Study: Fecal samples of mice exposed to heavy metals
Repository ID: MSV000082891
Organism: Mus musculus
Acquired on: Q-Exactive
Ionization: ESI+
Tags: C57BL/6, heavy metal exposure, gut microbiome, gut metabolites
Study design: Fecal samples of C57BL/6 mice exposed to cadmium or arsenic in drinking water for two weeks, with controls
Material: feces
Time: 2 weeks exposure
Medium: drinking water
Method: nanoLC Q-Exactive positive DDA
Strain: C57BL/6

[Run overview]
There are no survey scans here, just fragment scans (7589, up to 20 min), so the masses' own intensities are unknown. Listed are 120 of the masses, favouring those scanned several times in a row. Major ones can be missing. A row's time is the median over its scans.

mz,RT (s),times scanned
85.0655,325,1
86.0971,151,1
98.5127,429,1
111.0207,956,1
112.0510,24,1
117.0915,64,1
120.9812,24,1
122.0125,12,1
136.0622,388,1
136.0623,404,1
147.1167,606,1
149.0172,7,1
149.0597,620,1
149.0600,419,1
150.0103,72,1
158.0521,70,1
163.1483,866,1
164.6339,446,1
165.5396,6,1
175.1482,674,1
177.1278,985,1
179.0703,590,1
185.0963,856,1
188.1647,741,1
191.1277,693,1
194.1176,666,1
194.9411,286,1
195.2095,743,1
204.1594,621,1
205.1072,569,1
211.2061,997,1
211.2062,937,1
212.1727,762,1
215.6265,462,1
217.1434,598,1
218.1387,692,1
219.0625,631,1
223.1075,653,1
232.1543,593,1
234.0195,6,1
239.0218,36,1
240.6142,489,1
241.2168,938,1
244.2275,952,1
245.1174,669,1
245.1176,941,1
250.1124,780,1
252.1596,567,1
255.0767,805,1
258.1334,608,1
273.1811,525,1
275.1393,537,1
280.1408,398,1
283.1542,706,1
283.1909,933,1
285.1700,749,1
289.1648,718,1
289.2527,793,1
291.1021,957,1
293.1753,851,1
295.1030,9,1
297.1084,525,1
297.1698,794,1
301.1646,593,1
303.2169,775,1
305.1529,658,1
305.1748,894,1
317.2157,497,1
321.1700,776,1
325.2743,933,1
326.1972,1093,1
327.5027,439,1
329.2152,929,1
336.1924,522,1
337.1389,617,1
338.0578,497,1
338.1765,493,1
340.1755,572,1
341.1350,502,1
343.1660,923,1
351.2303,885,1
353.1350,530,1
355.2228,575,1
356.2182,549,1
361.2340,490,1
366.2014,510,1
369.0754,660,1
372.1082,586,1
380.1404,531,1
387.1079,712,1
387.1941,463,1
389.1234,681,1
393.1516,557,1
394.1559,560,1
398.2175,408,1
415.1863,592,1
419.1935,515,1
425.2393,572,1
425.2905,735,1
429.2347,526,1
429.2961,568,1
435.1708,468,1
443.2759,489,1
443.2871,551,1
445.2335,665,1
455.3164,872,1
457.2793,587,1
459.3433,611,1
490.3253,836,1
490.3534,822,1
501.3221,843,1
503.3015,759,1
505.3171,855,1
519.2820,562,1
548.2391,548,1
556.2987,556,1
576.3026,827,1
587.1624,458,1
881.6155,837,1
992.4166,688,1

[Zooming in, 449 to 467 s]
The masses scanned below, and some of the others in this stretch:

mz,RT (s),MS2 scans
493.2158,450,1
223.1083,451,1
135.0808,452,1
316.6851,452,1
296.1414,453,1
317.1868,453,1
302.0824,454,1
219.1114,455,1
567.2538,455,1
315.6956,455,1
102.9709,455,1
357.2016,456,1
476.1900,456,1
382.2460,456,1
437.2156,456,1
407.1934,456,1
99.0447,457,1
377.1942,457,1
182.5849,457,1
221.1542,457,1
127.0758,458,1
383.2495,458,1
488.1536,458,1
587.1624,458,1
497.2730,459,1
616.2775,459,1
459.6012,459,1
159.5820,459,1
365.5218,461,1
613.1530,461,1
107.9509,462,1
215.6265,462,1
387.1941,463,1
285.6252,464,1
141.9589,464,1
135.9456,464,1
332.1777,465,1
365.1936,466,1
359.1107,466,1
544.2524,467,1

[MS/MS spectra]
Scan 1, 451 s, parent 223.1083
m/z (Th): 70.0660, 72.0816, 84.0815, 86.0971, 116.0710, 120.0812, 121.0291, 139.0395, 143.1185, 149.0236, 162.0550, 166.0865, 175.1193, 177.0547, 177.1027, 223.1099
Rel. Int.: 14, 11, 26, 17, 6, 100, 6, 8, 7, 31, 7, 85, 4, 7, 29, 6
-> Tentative: Glycyl-L-phenylalanine (C11H14N2O3, [M+H]+), NCC(=O)NC(Cc1ccccc1)C(=O)O, or a close isomer. Compound class: Organic acids and derivatives / Carboxylic acids and derivatives.
Annotated peaks:
70.0660: C4H8N+
72.0816: C4H10N+
84.0815: C5H10N+
86.0971: C5H12N+
120.0812: C8H10N+
166.0865: C9H12NO2+ (C2H3NO lost)
177.1027: C10H13N2O+ (CH2O2 lost)
223.1099: C11H15N2O3+ precursor

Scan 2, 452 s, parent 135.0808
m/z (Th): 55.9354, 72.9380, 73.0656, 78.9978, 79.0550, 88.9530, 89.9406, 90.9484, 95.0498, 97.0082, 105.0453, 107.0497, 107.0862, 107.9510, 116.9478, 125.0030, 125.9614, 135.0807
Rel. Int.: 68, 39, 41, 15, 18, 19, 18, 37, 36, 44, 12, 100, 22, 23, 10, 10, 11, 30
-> The ion is C9H11O+. This scan alone may not settle the call. Much of the strong signal is not assigned to this ion.

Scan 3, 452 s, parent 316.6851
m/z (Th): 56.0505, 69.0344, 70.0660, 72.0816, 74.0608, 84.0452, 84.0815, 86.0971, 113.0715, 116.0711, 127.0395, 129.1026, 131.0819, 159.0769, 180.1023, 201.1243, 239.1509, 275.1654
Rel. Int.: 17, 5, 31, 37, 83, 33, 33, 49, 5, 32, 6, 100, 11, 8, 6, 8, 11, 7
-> Low-mass fragments fit 116.0711 C5H10NO2+, 113.0715 C5H9N2O+, 86.0971 C5H12N+, 84.0815 C5H10N+, 84.0452 C4H6NO+, 74.0608 C3H8NO+, 72.0816 C4H10N+, 70.0660 C4H8N+, 69.0344 C4H5O+, 56.0505 C3H6N+.

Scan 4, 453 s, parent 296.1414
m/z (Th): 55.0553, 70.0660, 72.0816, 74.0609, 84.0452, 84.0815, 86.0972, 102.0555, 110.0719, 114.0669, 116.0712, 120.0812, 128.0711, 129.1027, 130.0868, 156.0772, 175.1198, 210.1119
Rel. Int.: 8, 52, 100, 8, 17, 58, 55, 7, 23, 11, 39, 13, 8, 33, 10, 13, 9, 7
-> Best ion formula, uncertain: C17H18N3O2+. The call may need more than this one scan.
Ranked candidates for C17H17N3O2 [M+H]+:
Cc1nccn1CC1CCc2[nH]c3cc(O)ccc3c2C1=O, p=0.08
Cc1nccn1CC1CCc2[nH]c3ccc(O)cc3c2C1=O, p=0.07
Cc1nccn1CC1CCc2[nH]c3c(O)cccc3c2C1=O (in silico), p=0.04
other, p=0.81
Annotated peaks:
55.0553: C4H7+
70.0660: C4H8N+
72.0816: C4H10N+
74.0609: C3H8NO+
84.0452: C4H6NO+
84.0815: C5H10N+
86.0972: C5H12N+
102.0555: C4H8NO2+
110.0719: C5H8N3+
114.0669: C4H8N3O+
116.0712: C5H10NO2+
120.0812: C8H10N+
128.0711: C6H10NO2+
130.0868: C6H12NO2+
156.0772: C6H10N3O2+

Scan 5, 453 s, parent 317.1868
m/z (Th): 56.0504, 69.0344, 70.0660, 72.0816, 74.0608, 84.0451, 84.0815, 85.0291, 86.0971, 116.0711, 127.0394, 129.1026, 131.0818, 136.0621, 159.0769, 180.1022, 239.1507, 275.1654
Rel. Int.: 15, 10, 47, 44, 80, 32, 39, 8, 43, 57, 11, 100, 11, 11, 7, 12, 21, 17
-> Tentative formulas, best first: C18H25N2O3+, score 0.70. The first would be C18H24N2O3 as [M+H]+. Assuming C18H25N2O3+: peaks explained: 275.1654 C17H23O3+, 180.1022 C10H14NO2+, 159.0769 C6H11N2O3+, 131.0818 C5H11N2O2+, 129.1026 C6H13N2O+, 127.0394 C6H7O3+, 116.0711 C5H10NO2+, 86.0971 C5H12N+, 85.0291 C4H5O2+, 84.0815 C5H10N+, 84.0451 C4H6NO+, 74.0608 C3H8NO+, 72.0816 C4H10N+, 70.0660 C4H8N+, 69.0344 C4H5O+, 56.0504 C3H6N+.

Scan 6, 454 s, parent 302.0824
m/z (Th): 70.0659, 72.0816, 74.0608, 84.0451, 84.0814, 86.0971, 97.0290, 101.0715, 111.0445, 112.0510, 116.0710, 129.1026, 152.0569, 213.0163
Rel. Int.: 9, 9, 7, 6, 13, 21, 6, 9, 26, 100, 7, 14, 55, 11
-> Low-mass fragments fit 116.0710 C5H10NO2+, 112.0510 C4H6N3O+, 111.0445 C6H7O2+, 101.0715 C4H9N2O+, 97.0290 C5H5O2+, 86.0971 C5H12N+, 84.0814 C5H10N+, 84.0451 C4H6NO+, 74.0608 C3H8NO+, 72.0816 C4H10N+, 70.0659 C4H8N+.

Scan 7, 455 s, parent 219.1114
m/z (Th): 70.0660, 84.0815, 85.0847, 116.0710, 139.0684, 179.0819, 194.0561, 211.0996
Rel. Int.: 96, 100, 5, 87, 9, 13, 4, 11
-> Low-mass fragments fit 116.0710 C5H10NO2+, 84.0815 C5H10N+, 70.0660 C4H8N+.

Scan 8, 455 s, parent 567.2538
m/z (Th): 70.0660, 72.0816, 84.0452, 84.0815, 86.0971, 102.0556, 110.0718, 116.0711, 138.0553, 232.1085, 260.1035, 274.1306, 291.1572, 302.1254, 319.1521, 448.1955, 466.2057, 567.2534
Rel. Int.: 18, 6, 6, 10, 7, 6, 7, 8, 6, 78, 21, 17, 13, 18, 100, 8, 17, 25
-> Low-mass fragments fit 116.0711 C5H10NO2+, 110.0718 C5H8N3+, 102.0556 C4H8NO2+, 86.0971 C5H12N+, 84.0815 C5H10N+, 84.0452 C4H6NO+, 72.0816 C4H10N+, 70.0660 C4H8N+.

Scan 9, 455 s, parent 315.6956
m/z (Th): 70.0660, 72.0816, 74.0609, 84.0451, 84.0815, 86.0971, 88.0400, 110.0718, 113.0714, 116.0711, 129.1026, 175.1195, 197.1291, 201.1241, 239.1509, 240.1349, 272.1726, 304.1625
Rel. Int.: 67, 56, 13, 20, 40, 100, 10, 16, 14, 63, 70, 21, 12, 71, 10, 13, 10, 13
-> Low-mass fragments fit 113.0714 C5H9N2O+, 110.0718 C5H8N3+, 88.0400 C3H6NO2+, 86.0971 C5H12N+, 84.0815 C5H10N+, 84.0451 C4H6NO+, 74.0609 C3H8NO+, 72.0816 C4H10N+, 70.0660 C4H8N+.

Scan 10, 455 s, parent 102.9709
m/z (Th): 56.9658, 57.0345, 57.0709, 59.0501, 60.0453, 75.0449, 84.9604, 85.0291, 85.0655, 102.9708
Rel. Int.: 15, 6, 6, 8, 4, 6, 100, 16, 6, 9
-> Mass differences fit H2O to 84.9604, CH2O2 to 56.9658.

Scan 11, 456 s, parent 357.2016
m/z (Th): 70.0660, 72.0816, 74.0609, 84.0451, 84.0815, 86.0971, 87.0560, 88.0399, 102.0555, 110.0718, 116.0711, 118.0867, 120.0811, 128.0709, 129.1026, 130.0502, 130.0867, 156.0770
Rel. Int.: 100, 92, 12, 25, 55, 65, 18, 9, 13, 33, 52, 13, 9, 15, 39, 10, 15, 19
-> Low-mass fragments fit 156.0770 C6H10N3O2+, 130.0502 C5H8NO3+, 120.0811 C8H10N+, 118.0867 C5H12NO2+, 116.0711 C5H10NO2+, 110.0718 C5H8N3+, 102.0555 C4H8NO2+, 88.0399 C3H6NO2+, 87.0560 C3H7N2O+, 86.0971 C5H12N+, 84.0815 C5H10N+, 84.0451 C4H6NO+, 74.0609 C3H8NO+, 72.0816 C4H10N+, 70.0660 C4H8N+. Tentative formulas, best first: C17H29N2O6+, score 0.21.

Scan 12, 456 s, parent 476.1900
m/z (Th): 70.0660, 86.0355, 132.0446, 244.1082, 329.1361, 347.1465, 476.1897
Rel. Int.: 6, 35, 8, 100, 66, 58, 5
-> Low-mass fragments fit 70.0660 C4H8N+. Tentative formulas, best first: C19H30N3O11+, score 0.15.

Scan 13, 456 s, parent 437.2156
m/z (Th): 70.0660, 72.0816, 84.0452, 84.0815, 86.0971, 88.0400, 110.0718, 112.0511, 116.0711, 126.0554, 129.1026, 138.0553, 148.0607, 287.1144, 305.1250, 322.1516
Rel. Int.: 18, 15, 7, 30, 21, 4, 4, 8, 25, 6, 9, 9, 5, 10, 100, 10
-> Low-mass fragments fit 116.0711 C5H10NO2+, 112.0511 C4H6N3O+, 86.0971 C5H12N+, 84.0815 C5H10N+, 84.0452 C4H6NO+, 72.0816 C4H10N+, 70.0660 C4H8N+.

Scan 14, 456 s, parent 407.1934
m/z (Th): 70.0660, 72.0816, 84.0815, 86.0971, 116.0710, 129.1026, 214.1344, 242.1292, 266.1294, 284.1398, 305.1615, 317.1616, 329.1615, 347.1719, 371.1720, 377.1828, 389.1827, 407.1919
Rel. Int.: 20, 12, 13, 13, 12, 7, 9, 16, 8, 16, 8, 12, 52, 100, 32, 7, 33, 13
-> Best ion formula, uncertain: C19H27N4O6+.
Annotated peaks:
70.0660: C4H8N+
72.0816: C4H10N+
84.0815: C5H10N+
86.0971: C5H12N+
116.0710: C5H10NO2+
129.1026: C6H13N2O+
214.1344: C13H16N3+
242.1292: C14H16N3O+
266.1294: C16H16N3O+
284.1398: C16H18N3O2+
305.1615: C15H21N4O3+
317.1616: C16H21N4O3+ (C3H6O3 lost)
329.1615: C17H21N4O3+ (C2H6O3 lost)
347.1719: C17H23N4O4+ (C2H4O2 lost)
371.1720: C19H23N4O4+ (2 H2O lost)
377.1828: C18H25N4O5+ (CH2O lost)
389.1827: C19H25N4O5+ (H2O lost)
407.1919: C19H27N4O6+ precursor

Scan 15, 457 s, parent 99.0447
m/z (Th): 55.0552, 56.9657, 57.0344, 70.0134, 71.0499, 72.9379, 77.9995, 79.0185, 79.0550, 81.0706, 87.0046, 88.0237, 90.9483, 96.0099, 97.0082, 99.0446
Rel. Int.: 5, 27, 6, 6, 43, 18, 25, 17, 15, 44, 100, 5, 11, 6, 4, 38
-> Best ion formula, uncertain: C5H7O2+. Much of the strong signal is not assigned to this ion.

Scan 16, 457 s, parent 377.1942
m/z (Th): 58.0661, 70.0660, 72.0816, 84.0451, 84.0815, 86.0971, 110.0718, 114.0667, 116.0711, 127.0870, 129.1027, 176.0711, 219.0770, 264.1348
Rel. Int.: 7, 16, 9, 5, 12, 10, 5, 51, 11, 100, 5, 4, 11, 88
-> Low-mass fragments fit 116.0711 C5H10NO2+, 114.0667 C4H8N3O+, 110.0718 C5H8N3+, 86.0971 C5H12N+, 84.0815 C5H10N+, 72.0816 C4H10N+, 70.0660 C4H8N+, 58.0661 C3H8N+. Tentative formulas, best first: C17H25N6O4+, score 0.13.

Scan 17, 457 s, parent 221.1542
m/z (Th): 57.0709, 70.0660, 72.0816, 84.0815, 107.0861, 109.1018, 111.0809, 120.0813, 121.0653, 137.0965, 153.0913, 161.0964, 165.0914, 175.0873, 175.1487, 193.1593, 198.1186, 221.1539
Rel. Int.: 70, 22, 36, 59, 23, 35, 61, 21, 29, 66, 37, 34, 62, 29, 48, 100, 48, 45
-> Possibly a dimer of the ion at 111.0809. Mass differences fit CO to 193.1593, CH2O2 to 175.1487, C4H8 to 165.0914, C5H8 to 153.0913. Low-mass fragments fit 121.0653 C8H9O+, 111.0809 C7H11O+, 109.1018 C8H13+, 107.0861 C8H11+, 84.0815 C5H10N+, 72.0816 C4H10N+, 70.0660 C4H8N+, 57.0709 C4H9+.

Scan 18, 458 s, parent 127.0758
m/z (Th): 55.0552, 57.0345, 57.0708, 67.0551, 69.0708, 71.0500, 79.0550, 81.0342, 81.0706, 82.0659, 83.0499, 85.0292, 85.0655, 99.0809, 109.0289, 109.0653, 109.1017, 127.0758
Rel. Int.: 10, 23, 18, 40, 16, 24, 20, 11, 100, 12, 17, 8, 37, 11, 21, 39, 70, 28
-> Ion C7H11O2+, likely [M+H]+ of C7H10O2; structure open.
Annotated peaks:
55.0552: C4H7+ (C3H4O2 lost)
57.0345: C3H5O+ (C4H6O lost)
57.0708: C4H9+ (C3H2O2 lost)
67.0551: C5H7+ (C2H4O2 lost)
69.0708: C5H9+ (C2H2O2 lost)
71.0500: C4H7O+ (C3H4O lost)
79.0550: C6H7+ (CH4O2 lost)
81.0342: C5H5O+ (C2H6O lost)
81.0706: C6H9+ (CH2O2 lost)
83.0499: C5H7O+ (C2H4O lost)
85.0292: C4H5O2+ (C3H6 lost)
85.0655: C5H9O+ (C2H2O lost)
99.0809: C6H11O+ (CO lost)
109.0653: C7H9O+ (H2O lost)
127.0758: C7H11O2+ precursor

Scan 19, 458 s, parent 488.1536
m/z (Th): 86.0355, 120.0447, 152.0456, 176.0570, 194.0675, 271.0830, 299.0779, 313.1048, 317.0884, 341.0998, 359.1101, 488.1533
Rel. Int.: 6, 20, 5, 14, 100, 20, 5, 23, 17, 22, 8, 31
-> Best ion formula, uncertain: C20H22N7O8+.
Annotated peaks:
120.0447: C7H6NO+
152.0456: C6H6N3O2+
359.1101: C15H15N6O5+
488.1533: C20H22N7O8+ precursor

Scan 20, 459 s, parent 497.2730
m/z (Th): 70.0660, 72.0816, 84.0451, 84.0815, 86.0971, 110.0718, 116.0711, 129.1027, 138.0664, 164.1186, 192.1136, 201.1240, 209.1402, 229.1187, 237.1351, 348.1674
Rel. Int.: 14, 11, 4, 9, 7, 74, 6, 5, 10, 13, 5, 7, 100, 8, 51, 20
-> Ion C22H37N6O7+, likely [M+H]+ of C22H36N6O7; structure open. Class: Polypeptides.
Ranked candidates for C22H36N6O7 [M+H]+:
CCC(C)C(NC(=O)C(CCC(=O)O)NC(=O)C(NC(=O)C(N)Cc1cnc[nH]1)C(C)C)C(=O)O (in silico), p=0.09
CC(C)CC(NC(=O)C(CCC(=O)O)NC(=O)C(NC(=O)C(N)Cc1cnc[nH]1)C(C)C)C(=O)O (in silico), p=0.06
other, p=0.85
Annotated peaks:
70.0660: C4H8N+
72.0816: C4H10N+
84.0451: C4H6NO+
84.0815: C5H10N+
86.0971: C5H12N+
110.0718: C5H8N3+
116.0711: C5H10NO2+
129.1027: C6H13N2O+
138.0664: C6H8N3O+
164.1186: C9H14N3+
192.1136: C10H14N3O+
201.1240: C9H17N2O3+
229.1187: C10H17N2O4+
348.1674: C16H22N5O4+

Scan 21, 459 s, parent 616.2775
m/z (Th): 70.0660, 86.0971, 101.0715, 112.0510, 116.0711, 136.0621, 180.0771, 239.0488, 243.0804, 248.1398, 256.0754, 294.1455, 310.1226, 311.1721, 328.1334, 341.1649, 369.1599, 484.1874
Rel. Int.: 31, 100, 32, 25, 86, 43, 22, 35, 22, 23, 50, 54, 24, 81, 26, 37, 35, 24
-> Ion C25H42N7O9S+, likely [M+H]+ of C25H41N7O9S; structure open.
Annotated peaks:
70.0660: C4H8N+
86.0971: C5H12N+
101.0715: C4H9N2O+
112.0510: C4H6N3O+
116.0711: C5H10NO2+
136.0621: C5H6N5+
180.0771: C8H10N3O2+
248.1398: C13H18N3O2+
294.1455: C14H20N3O4+
484.1874: C20H30N5O7S+

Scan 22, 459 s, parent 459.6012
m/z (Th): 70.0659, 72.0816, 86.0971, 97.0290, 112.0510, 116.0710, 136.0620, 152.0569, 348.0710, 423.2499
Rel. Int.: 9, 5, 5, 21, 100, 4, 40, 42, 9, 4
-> Low-mass fragments fit 112.0510 C4H6N3O+, 97.0290 C5H5O2+, 86.0971 C5H12N+, 72.0816 C4H10N+, 70.0659 C4H8N+.

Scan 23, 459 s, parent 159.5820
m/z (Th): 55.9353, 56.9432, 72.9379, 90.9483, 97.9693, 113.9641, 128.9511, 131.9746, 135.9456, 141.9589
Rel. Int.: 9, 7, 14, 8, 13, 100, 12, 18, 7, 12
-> Likely inorganic or metal-containing ion.

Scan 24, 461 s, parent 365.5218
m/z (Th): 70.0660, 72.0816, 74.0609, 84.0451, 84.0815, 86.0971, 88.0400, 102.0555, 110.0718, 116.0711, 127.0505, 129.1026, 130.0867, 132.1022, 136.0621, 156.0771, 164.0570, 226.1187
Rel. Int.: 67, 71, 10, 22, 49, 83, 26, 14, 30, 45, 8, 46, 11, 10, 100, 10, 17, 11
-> Low-mass fragments fit 156.0771 C6H10N3O2+, 127.0505 C5H7N2O2+, 116.0711 C5H10NO2+, 110.0718 C5H8N3+, 102.0555 C4H8NO2+, 88.0400 C3H6NO2+, 86.0971 C5H12N+, 84.0815 C5H10N+, 84.0451 C4H6NO+, 74.0609 C3H8NO+, 72.0816 C4H10N+, 70.0660 C4H8N+.

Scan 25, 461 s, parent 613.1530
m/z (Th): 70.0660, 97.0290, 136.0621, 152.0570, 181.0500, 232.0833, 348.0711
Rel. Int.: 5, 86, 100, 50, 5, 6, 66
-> Ion C20H26N10O11P+, likely [M+H]+ of C20H25N10O11P; structure open. Class: Purine nucleotides.
Ranked candidates for C20H25N10O11P [M+H]+:
Nc1nc2c(ncn2C2OC(CO)C(OP(=O)(O)OCC3OC(n4cnc5c(N)ncnc54)C(O)C3O)C2O)c(=O)[nH]1, p=0.14
Nc1nc2c(ncn2C2OC(CO)C(O)C2OP(=O)(O)OCC2OC(n3cnc4c(N)ncnc43)C(O)C2O)c(=O)[nH]1, p=0.10
Nc1nc2c(ncn2C2OC(COP(=O)(O)OC3C(CO)OC(n4cnc5c(N)ncnc54)C3O)C(O)C2O)c(=O)[nH]1, p=0.08
other, p=0.68
Annotated peaks:
70.0660: C4H8N+
97.0290: C5H5O2+
136.0621: C5H6N5+

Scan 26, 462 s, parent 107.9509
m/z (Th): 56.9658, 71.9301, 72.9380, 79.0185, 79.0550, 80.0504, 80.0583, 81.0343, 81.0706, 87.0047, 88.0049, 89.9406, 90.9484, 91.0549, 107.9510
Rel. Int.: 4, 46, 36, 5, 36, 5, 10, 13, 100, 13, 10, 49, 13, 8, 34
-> Reads as iron adduct ion (FeH4O3+).

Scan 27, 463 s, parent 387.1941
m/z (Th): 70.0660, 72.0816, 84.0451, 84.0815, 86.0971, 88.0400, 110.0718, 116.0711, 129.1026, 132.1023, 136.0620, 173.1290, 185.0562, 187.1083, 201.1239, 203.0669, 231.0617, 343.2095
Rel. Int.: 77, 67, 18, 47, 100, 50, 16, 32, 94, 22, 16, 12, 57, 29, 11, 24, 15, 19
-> Low-mass fragments fit 116.0711 C5H10NO2+, 110.0718 C5H8N3+, 88.0400 C3H6NO2+, 86.0971 C5H12N+, 84.0815 C5H10N+, 84.0451 C4H6NO+, 72.0816 C4H10N+, 70.0660 C4H8N+.

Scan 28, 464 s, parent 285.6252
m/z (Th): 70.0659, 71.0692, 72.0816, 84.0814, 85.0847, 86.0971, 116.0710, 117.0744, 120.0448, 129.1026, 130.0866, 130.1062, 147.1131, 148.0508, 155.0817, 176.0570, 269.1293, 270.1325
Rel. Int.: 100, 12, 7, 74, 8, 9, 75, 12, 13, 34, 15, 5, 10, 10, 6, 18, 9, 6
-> Low-mass fragments fit 84.0814 C5H10N+, 72.0816 C4H10N+, 70.0659 C4H8N+.

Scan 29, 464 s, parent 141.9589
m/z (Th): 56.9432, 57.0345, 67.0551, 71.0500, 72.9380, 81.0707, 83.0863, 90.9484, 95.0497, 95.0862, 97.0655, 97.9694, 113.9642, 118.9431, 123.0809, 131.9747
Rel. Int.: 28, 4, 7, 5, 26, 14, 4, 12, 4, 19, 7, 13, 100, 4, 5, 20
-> Reads as iron adduct ion (FeC3H4NO2+).

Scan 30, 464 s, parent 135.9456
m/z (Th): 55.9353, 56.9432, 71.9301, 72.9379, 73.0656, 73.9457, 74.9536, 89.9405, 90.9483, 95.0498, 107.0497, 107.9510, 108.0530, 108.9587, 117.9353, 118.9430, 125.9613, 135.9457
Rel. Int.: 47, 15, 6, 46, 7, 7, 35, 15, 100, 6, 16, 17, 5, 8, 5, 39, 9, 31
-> Likely inorganic or metal-containing ion.

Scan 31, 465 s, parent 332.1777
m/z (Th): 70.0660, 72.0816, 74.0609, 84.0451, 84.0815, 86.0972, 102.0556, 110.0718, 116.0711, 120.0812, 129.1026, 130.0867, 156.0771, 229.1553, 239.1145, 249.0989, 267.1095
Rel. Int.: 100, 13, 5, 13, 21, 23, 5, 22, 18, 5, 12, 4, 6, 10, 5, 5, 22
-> Low-mass fragments fit 120.0812 C8H10N+, 116.0711 C5H10NO2+, 110.0718 C5H8N3+, 102.0556 C4H8NO2+, 86.0972 C5H12N+, 84.0815 C5H10N+, 84.0451 C4H6NO+, 72.0816 C4H10N+, 70.0660 C4H8N+.

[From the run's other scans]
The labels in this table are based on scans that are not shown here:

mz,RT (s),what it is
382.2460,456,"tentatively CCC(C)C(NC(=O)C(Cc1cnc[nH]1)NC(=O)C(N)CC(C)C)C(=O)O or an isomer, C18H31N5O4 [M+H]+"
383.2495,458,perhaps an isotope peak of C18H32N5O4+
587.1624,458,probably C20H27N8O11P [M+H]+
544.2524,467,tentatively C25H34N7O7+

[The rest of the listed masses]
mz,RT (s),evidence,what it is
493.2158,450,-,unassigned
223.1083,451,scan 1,"tentatively Glycyl-L-phenylalanine or an isomer, C11H14N2O3 [M+H]+"
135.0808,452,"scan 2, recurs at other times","probably C9H11O+ (the spectrum may be mixed) (perhaps background, or a peak's tail)"
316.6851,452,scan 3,unassigned
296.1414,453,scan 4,tentatively C17H18N3O2+
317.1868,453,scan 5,unassigned
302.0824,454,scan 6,unassigned
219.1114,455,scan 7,unassigned
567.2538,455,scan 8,unassigned
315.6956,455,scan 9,unassigned
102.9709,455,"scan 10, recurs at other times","unassigned (perhaps background, or a peak's tail)"
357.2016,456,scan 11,unassigned
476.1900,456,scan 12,unassigned
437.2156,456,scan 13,unassigned
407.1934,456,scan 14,tentatively C19H27N4O6+
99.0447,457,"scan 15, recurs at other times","tentatively C5H7O2+ (the spectrum may be mixed) (perhaps background, or a peak's tail)"
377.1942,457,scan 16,unassigned
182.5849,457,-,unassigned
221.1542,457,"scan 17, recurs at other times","unassigned (perhaps background, or a peak's tail)"
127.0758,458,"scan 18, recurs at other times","probably C7H10O2 [M+H]+ (perhaps background, or a peak's tail)"
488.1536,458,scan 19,tentatively C20H22N7O8+
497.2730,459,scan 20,probably C22H36N6O7 [M+H]+
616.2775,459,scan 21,probably C25H41N7O9S [M+H]+
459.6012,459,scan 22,unassigned
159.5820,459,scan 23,probably an inorganic or metal-containing ion
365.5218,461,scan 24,unassigned
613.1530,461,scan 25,probably C20H25N10O11P [M+H]+
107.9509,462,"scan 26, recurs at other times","probably an iron adduct ion (perhaps background, or a peak's tail)"
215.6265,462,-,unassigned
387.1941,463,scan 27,unassigned
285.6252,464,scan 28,unassigned
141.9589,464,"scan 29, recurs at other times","probably an iron adduct ion (perhaps background, or a peak's tail)"
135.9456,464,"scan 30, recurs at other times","probably an inorganic or metal-containing ion (perhaps background, or a peak's tail)"
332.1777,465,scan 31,unassigned
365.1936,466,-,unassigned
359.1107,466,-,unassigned